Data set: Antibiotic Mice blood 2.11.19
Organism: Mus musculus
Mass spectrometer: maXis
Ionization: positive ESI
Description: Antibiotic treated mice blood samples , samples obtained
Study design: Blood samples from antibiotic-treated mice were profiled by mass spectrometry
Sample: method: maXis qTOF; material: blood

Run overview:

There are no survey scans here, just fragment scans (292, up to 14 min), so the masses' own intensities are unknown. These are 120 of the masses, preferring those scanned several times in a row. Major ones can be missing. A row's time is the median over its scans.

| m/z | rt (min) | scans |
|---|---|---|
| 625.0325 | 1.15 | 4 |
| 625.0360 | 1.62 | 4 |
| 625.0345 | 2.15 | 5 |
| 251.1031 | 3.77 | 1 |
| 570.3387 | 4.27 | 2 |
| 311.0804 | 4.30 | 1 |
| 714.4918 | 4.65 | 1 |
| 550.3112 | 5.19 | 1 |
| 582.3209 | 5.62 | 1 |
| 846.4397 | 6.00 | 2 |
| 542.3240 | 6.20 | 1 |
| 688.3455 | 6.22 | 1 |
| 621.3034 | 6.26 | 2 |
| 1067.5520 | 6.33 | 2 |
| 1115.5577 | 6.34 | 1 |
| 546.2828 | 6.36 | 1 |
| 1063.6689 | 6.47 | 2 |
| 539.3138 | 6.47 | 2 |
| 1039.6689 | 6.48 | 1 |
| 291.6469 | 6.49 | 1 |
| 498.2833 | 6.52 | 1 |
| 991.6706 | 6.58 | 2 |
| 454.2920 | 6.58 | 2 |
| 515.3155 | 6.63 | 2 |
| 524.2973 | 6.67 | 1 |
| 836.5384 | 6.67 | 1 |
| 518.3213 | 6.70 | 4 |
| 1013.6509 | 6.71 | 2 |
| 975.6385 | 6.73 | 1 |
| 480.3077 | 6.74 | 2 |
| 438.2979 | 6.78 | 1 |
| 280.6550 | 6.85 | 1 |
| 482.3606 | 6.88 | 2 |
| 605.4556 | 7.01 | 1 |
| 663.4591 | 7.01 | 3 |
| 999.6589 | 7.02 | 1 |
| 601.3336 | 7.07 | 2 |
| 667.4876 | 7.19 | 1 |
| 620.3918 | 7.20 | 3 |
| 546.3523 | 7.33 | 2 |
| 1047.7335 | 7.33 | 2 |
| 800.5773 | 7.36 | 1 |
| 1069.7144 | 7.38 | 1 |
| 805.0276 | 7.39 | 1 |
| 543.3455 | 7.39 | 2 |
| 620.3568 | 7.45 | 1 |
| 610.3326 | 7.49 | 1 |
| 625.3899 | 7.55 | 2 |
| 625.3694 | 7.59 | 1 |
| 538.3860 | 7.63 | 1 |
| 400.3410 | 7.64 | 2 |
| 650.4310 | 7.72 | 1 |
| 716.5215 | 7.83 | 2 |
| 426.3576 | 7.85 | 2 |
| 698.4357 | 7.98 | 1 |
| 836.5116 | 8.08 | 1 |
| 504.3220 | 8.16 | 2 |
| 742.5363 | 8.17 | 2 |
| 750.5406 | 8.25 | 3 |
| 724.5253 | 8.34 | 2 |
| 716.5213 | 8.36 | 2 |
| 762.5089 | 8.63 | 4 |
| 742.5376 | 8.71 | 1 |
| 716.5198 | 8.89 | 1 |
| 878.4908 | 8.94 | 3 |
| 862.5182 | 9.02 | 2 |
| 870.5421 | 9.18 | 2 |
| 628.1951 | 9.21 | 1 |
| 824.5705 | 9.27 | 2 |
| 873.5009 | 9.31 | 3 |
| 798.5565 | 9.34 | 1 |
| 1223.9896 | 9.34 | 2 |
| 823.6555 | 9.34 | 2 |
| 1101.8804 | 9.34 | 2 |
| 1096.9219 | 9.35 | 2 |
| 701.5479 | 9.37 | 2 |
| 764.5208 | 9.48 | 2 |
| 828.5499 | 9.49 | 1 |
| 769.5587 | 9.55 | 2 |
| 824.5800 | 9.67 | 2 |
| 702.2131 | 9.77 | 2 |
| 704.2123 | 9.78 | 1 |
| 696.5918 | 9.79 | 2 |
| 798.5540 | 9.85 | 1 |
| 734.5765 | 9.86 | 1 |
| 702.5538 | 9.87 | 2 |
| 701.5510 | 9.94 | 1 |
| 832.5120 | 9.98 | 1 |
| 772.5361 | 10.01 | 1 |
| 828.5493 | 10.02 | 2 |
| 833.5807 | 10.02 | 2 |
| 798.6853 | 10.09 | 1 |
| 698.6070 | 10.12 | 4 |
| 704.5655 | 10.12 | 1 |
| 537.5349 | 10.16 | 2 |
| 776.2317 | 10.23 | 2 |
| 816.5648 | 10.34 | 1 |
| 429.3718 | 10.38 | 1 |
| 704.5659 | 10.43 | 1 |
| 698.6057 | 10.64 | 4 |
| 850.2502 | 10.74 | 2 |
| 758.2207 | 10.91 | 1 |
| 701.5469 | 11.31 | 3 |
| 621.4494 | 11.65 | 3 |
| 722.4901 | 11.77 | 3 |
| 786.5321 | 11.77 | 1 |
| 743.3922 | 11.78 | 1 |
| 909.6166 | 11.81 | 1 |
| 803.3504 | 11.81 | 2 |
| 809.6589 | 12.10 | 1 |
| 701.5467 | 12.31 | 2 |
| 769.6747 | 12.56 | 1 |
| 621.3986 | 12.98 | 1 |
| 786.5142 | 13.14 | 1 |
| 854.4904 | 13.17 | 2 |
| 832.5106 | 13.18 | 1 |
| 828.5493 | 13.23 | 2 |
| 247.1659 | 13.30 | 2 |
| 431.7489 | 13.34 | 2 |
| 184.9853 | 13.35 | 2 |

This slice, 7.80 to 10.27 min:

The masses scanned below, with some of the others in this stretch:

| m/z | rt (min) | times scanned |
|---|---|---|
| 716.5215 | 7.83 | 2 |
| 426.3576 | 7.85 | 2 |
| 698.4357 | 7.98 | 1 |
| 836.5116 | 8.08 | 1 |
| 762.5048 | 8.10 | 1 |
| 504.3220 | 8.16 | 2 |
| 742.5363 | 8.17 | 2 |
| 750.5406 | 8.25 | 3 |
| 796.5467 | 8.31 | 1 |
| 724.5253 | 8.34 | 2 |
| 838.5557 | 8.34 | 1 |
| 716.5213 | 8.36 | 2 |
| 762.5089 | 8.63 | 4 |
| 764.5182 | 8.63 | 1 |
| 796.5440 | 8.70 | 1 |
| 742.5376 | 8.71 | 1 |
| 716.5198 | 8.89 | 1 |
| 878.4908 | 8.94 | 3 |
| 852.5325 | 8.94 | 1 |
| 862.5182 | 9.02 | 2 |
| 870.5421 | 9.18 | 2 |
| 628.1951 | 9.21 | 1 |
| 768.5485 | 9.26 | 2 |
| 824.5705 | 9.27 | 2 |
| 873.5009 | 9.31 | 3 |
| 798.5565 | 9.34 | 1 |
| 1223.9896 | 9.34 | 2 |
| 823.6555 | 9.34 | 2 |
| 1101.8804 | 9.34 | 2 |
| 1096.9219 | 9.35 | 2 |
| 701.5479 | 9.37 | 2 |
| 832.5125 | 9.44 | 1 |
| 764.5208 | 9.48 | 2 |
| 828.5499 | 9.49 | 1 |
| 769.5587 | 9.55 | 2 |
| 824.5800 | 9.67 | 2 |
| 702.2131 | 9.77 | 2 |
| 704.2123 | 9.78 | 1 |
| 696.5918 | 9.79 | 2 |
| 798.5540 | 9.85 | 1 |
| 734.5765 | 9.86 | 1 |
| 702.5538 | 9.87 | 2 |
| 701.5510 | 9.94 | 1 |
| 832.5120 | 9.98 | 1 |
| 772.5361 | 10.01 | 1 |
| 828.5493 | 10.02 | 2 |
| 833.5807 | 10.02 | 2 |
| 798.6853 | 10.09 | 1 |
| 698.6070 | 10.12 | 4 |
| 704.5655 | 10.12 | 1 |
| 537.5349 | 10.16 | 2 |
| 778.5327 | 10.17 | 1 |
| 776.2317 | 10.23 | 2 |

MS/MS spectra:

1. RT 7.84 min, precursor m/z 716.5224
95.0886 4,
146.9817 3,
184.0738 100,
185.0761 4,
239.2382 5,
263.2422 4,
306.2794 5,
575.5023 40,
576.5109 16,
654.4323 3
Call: Composition C39H75NO8P+; not identified further. Likely class: Glycerophospholipids.
Peaks:
  239.2382 C16H31O+
  306.2794 C20H36NO+
  575.5023 C37H67O4+
  576.5109 C33H71NO4P+

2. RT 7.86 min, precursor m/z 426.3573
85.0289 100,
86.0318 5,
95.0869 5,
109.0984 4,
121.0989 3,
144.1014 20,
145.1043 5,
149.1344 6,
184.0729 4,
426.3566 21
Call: Composition C25H48NO4+; not identified further. Likely class: Fatty Acyls. A better scan would help confirm this.
Peaks:
  85.0289 C4H5O2+
  144.1014 C7H14NO2+
  426.3566 precursor

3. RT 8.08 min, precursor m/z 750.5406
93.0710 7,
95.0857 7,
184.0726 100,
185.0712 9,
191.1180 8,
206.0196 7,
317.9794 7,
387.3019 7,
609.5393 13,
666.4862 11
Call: Ion C43H77NO7P+, likely [M+H-H2O]+ of C43H78NO8P; structure open. Likely class: Glycerophospholipids.
Peaks:
  93.0710 C7H9+
  95.0857 C7H11+
  206.0196 C6H9NO5P+
  666.4862 C38H69NO6P+ (C5H8O lost)

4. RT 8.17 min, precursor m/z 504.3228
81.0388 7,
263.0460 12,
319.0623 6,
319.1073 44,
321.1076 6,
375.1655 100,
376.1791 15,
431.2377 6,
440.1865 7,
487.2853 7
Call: Tentative composition C29H47NO4P+. A better scan would help confirm this. Some main peaks are unassigned, so the spectrum may be mixed.

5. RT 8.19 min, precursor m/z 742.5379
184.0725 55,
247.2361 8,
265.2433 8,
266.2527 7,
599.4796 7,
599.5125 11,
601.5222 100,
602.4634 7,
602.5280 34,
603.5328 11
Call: Composition C41H77NO8P+; not identified further. Likely class: Glycerophospholipids.
Peaks:
  599.4796 C35H68O5P+
  599.5125 C36H72O4P+
  601.5222 C39H69O4+

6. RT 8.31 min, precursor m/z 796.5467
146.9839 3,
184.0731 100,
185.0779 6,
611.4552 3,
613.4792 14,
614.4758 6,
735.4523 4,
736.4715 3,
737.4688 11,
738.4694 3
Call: Tentative composition C42H80NNaO9P+.
Peaks:
  737.4688 C39H71NaO9P+ (C3H9N lost)

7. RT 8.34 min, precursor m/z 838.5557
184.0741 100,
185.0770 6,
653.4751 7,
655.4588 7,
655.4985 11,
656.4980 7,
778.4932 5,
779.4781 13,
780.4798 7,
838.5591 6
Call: Tentative composition C46H81NO10P+. Likely class: Glycerophospholipids.
Peaks:
  655.4588 C40H63O7+
  778.4932 C43H73NO9P+ (C3H8O lost)
  779.4781 C43H72O10P+ (C3H9N lost)
  780.4798 C42H71NO10P+ (C4H10 lost)
  838.5591 precursor

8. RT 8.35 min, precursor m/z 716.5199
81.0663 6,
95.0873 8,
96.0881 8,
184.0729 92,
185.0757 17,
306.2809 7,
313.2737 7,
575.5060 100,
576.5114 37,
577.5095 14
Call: Composition C39H75NO8P+; not identified further. Likely class: Glycerophospholipids.
Peaks:
  306.2809 C20H36NO+
  313.2737 C19H37O3+
  575.5060 C37H67O4+

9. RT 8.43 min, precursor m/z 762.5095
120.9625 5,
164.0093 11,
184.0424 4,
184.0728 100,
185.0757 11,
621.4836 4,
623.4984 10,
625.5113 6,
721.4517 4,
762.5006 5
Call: Tentative composition C43H73NO8P+. A better scan would help confirm this.
Peaks:
  164.0093 C4H7NO4P+
  762.5006 precursor

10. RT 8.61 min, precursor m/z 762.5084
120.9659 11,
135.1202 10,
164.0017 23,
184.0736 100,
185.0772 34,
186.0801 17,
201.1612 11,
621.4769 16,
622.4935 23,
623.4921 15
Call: Tentative composition C43H73NO8P+. Likely class: Glycerophospholipids.
Peaks:
  622.4935 C37H69NO4P+

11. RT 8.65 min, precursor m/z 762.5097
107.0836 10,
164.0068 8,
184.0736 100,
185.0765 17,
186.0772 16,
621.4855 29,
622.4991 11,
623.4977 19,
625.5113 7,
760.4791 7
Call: Tentative composition C43H73NO8P+. A better scan would help confirm this.
Peaks:
  621.4855 C41H65O4+

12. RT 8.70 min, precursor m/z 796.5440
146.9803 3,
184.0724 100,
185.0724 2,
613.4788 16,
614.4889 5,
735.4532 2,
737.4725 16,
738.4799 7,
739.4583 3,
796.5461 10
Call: Tentative composition C42H80NNaO9P+.
Peaks:
  737.4725 C39H71NaO9P+ (C3H9N lost)
  796.5461 precursor

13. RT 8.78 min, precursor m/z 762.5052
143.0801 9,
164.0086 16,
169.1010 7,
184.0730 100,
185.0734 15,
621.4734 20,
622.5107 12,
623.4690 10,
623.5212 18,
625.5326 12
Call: Tentative composition C43H73NO8P+. Likely class: Glycerophospholipids.
Peaks:
  169.1010 C13H13+
  623.4690 C40H63O5+

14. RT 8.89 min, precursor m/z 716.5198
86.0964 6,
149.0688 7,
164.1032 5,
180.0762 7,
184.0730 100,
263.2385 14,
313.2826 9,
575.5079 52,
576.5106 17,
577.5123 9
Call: Composition C39H75NO8P+; not identified further. Likely class: Glycerophospholipids.
Peaks:
  86.0964 C5H12N+
  263.2385 C18H31O+

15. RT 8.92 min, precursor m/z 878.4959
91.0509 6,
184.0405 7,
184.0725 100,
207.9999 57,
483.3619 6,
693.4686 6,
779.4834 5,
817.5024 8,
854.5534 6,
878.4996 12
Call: Tentative composition C48H74NNaO10P+. A better scan would help confirm this.

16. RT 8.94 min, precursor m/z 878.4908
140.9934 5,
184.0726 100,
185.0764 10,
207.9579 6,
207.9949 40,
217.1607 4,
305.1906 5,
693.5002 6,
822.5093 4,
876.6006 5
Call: Tentative composition C48H74NNaO10P+. A better scan would help confirm this.
Peaks:
  305.1906 C22H25O+

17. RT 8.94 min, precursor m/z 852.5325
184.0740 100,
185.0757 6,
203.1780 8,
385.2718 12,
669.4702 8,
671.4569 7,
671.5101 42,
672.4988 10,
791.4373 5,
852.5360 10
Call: Tentative composition C46H79NO11P+. Likely class: Glycerophospholipids. A better scan would help confirm this.
Peaks:
  203.1780 C15H23+
  671.4569 C44H64O3P+
  852.5360 precursor

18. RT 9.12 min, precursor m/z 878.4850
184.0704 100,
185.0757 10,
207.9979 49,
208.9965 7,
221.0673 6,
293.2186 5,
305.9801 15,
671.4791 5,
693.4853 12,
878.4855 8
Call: Tentative composition C48H74NNaO10P+. A better scan would help confirm this.
Peaks:
  207.9979 C3H8NNaO6P+
  208.9965 C7H7NaO4P+
  878.4855 precursor

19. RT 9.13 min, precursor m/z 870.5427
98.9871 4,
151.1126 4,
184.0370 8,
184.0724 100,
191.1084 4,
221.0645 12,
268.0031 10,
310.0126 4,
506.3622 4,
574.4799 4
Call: Tentative composition C46H81NO12P+.
Peaks:
  151.1126 C10H15O+
  184.0370 C4H11NO5P+
  221.0645 C8H13O7+
  506.3622 C26H53NO6P+

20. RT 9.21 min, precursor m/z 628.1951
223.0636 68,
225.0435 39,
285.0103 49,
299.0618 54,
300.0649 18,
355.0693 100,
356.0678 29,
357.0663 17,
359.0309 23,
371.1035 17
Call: Likely siloxane background ion.

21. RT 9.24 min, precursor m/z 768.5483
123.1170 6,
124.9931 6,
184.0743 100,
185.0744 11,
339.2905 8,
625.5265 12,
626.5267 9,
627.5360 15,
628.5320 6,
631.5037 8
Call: Tentative composition C43H79NO8P+. Likely class: Glycerophospholipids.
Peaks:
  123.1170 C9H15+
  339.2905 C21H39O3+
  626.5267 C37H73NO4P+
  627.5360 C41H71O4+
  631.5037 C36H72O6P+

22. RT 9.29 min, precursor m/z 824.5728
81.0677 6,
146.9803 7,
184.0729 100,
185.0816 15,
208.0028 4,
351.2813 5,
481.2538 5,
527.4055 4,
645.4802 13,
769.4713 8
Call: Likely the lipid PC 38:5;O (C46H82NO9P, [M+H]+).
Peaks:
  185.0816 C9H13O4+
  481.2538 C22H42O9P+

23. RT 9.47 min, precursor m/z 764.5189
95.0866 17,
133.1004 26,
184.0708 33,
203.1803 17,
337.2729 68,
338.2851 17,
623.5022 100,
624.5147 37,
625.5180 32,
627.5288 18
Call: Composition C43H75NO8P+; not identified further. Likely class: Glycerophospholipids.
Peaks:
  95.0866 C7H11+
  133.1004 C10H13+
  203.1803 C15H23+
  337.2729 C21H37O3+
  338.2851 C24H36N+
  623.5022 C41H67O4+
  625.5180 C41H69O4+

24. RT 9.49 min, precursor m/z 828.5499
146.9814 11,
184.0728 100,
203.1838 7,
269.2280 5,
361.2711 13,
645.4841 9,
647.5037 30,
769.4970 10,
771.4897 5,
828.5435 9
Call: Tentative composition C46H80NNaO8P+.
Peaks:
  146.9814 C2H5NaO4P+
  269.2280 C20H29+
  771.4897 C43H73NaO8P+ (C3H7N lost)
  828.5435 precursor

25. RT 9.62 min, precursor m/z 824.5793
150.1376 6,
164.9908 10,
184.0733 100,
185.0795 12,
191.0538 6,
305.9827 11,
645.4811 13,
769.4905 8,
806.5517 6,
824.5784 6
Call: A weak lead: PC 38:5;O, C46H82NO9P, [M+H]+.
Peaks:
  191.0538 C7H11O6+
  824.5784 precursor

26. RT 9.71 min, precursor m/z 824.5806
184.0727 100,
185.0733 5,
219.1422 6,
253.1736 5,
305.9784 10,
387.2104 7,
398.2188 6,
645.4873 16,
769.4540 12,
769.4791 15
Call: Ion C46H83NO9P+, likely [M+H]+ of C46H82NO9P; structure open. Likely class: Glycerophospholipids.

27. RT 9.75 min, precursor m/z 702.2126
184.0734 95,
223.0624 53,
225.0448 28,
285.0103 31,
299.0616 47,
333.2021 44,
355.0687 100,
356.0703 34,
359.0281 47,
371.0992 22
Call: Likely siloxane background ion.

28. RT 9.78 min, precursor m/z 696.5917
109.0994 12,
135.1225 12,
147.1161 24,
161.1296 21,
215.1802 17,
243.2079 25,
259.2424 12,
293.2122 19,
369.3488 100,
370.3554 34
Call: Likely the lipid CE 18:3;O2 (C45H74O4, [M+NH4]+).
Peaks:
  147.1161 C11H15+
  215.1802 C16H23+
  259.2424 C19H31+
  293.2122 C18H29O3+
  369.3488 C27H45+

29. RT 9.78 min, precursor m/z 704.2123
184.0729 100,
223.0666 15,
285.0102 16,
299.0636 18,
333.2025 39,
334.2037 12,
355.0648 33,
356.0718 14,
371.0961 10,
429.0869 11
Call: Likely siloxane background ion. A better scan would help confirm this.

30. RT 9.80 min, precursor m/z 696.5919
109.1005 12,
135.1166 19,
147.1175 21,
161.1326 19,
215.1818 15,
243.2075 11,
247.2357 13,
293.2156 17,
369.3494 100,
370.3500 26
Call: Likely the lipid CE 18:3;O2 (C45H74O4, [M+NH4]+).
Peaks:
  109.1005 C8H13+
  135.1166 C10H15+
  147.1175 C11H15+
  161.1326 C12H17+
  369.3494 C27H45+

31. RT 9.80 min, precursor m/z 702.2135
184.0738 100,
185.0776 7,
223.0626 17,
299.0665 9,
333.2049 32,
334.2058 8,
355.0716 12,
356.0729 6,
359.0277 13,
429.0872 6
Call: Likely siloxane background ion.

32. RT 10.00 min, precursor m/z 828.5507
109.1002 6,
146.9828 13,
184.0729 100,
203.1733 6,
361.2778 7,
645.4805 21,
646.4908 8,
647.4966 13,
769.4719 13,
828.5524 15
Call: Ion C48H79NO8P+, likely [M+H]+ of C48H78NO8P; structure open. Likely class: Glycerophospholipids.
Peaks:
  109.1002 C8H13+
  146.9828 C4H4O4P+
  646.4908 C39H69NO4P+
  769.4719 C45H70O8P+ (C3H9N lost)
  828.5524 precursor

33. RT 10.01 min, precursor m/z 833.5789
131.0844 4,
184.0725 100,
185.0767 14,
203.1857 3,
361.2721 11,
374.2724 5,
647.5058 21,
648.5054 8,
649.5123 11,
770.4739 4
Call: Tentative composition C47H82N2O8P+.
Peaks:
  361.2721 C23H37O3+

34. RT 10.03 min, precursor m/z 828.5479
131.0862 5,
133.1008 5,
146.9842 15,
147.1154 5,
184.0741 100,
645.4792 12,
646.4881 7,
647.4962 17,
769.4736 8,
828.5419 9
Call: Tentative composition C46H80NNaO8P+. Likely class: Glycerophospholipids.
Peaks:
  131.0862 C10H11+
  133.1008 C10H13+
  146.9842 C4H4O4P+
  646.4881 C37H70NNaO4P+
  769.4736 C43H71NaO8P+ (C3H9N lost)
  828.5419 precursor

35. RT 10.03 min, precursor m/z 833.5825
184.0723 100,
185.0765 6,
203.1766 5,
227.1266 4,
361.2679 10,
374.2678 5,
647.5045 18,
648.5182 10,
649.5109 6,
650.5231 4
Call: Tentative composition C47H82N2O8P+.
Peaks:
  203.1766 C10H23N2O2+
  227.1266 C12H19O4+
  361.2679 C18H37N2O5+
  374.2678 C23H36NO3+

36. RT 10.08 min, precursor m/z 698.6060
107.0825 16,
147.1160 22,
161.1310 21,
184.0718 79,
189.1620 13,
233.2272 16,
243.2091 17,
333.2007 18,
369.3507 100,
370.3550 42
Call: Unassigned.

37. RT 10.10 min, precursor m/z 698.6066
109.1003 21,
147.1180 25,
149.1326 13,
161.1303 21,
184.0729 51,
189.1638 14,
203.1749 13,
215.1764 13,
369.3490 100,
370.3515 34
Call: Fragments with one fitting formula: 149.1326 C11H17+.

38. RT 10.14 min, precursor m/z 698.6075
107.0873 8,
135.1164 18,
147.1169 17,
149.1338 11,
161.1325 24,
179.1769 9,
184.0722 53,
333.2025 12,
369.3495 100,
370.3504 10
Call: Fragments with one fitting formula: 161.1325 C12H17+, 147.1169 C11H15+, 135.1164 C10H15+.

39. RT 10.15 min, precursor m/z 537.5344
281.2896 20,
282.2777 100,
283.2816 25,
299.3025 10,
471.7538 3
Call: [M+H]+ of C34H68N2O2; a weak lead is N-[2-(hexadecanoylamino)ethyl]hexadecanamide, CCCCCCCCCCCCCCCC(=O)NCCNC(=O)CCCCCCCCCCCCCCC or something close to it. Likely class: Fatty Acyls.
Peaks:
  282.2777 C18H36NO+
  299.3025 C18H39N2O+

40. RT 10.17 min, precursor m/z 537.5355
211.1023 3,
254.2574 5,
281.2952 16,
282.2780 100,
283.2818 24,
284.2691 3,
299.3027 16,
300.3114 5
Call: [M+H]+ of C34H68N2O2; a weak lead is N-[2-(hexadecanoylamino)ethyl]hexadecanamide, CCCCCCCCCCCCCCCC(=O)NCCNC(=O)CCCCCCCCCCCCCCC or something close to it. Likely class: Fatty Acyls.
Peaks:
  281.2952 C18H37N2+
  282.2780 C18H36NO+
  299.3027 C18H39N2O+

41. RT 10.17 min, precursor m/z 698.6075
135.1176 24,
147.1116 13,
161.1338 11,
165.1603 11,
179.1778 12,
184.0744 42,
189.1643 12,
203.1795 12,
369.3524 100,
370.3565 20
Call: Fragments with one fitting formula: 147.1116 C6H15N2O2+, 135.1176 C10H15+.

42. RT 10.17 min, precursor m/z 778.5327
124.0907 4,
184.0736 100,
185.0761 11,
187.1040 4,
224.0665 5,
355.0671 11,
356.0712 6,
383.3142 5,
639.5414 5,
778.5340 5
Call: Ion C44H77NO8P+, likely [M+H]+ of C44H76NO8P; structure open. Likely class: Glycerophospholipids.
Peaks:
  224.0665 C7H15NO5P+
  383.3142 C23H43O4+
  778.5340 precursor

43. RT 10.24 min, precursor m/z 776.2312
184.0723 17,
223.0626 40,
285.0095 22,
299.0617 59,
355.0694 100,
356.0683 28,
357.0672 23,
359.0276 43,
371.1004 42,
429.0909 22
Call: Likely siloxane background ion.

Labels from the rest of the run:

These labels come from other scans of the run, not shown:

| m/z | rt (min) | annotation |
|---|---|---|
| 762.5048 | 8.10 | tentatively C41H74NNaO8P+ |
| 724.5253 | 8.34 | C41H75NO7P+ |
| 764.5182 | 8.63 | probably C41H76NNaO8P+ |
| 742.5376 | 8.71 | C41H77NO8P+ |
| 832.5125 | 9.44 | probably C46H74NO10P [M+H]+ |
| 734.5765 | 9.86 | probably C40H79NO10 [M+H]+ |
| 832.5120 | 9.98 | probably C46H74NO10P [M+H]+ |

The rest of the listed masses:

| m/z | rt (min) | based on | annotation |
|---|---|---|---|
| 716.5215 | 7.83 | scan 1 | C39H75NO8P+ |
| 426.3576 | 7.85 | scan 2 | probably C25H48NO4+ |
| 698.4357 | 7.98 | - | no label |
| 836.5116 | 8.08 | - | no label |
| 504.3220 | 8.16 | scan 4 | tentatively C29H47NO4P+ (the spectrum may be mixed) |
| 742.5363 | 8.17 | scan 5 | C41H77NO8P+ |
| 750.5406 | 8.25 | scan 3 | probably C43H78NO8P [M+H-H2O]+ |
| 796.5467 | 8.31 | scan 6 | tentatively C42H80NNaO9P+ |
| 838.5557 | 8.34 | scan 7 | tentatively C46H81NO10P+ |
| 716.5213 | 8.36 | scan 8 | C39H75NO8P+ |
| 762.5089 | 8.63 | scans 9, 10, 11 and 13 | tentatively C43H73NO8P+ |
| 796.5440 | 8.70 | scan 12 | tentatively C42H80NNaO9P+ |
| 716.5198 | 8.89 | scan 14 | C39H75NO8P+ |
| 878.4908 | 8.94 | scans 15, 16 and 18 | tentatively C48H74NNaO10P+ |
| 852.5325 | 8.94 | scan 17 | tentatively C46H79NO11P+ |
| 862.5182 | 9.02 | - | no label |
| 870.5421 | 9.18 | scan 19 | tentatively C46H81NO12P+ |
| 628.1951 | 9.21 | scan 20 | probably a siloxane background ion |
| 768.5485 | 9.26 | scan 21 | tentatively C43H79NO8P+ |
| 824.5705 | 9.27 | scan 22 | likely PC 38:5;O, C46H82NO9P [M+H]+ |
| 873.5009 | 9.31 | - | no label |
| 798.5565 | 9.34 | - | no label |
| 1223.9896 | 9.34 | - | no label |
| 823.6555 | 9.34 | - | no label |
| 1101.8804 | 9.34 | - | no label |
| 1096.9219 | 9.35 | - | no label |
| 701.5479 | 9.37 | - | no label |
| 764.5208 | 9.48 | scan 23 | C43H75NO8P+ |
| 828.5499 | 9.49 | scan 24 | tentatively C46H80NNaO8P+ |
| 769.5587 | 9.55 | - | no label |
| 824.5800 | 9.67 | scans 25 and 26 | tentatively PC 38:5;O, C46H82NO9P [M+H]+ |
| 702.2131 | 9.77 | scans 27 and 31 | probably a siloxane background ion |
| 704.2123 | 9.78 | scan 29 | probably a siloxane background ion |
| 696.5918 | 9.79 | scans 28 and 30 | likely CE 18:3;O2, C45H74O4 [M+NH4]+ |
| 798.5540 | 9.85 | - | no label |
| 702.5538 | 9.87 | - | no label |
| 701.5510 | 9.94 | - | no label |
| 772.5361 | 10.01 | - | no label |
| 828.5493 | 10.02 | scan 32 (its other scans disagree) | probably C48H78NO8P [M+H]+ |
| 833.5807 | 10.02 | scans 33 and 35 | tentatively C47H82N2O8P+ |
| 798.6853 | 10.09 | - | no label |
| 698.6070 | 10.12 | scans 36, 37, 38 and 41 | no label |
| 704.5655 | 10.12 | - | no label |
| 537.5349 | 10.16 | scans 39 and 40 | tentatively N-[2-(hexadecanoylamino)ethyl]hexadecanamide or an isomer, C34H68N2O2 [M+H]+, usually a lab contaminant |
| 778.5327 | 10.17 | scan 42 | probably C44H76NO8P [M+H]+ |
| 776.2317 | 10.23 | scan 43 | probably a siloxane background ion |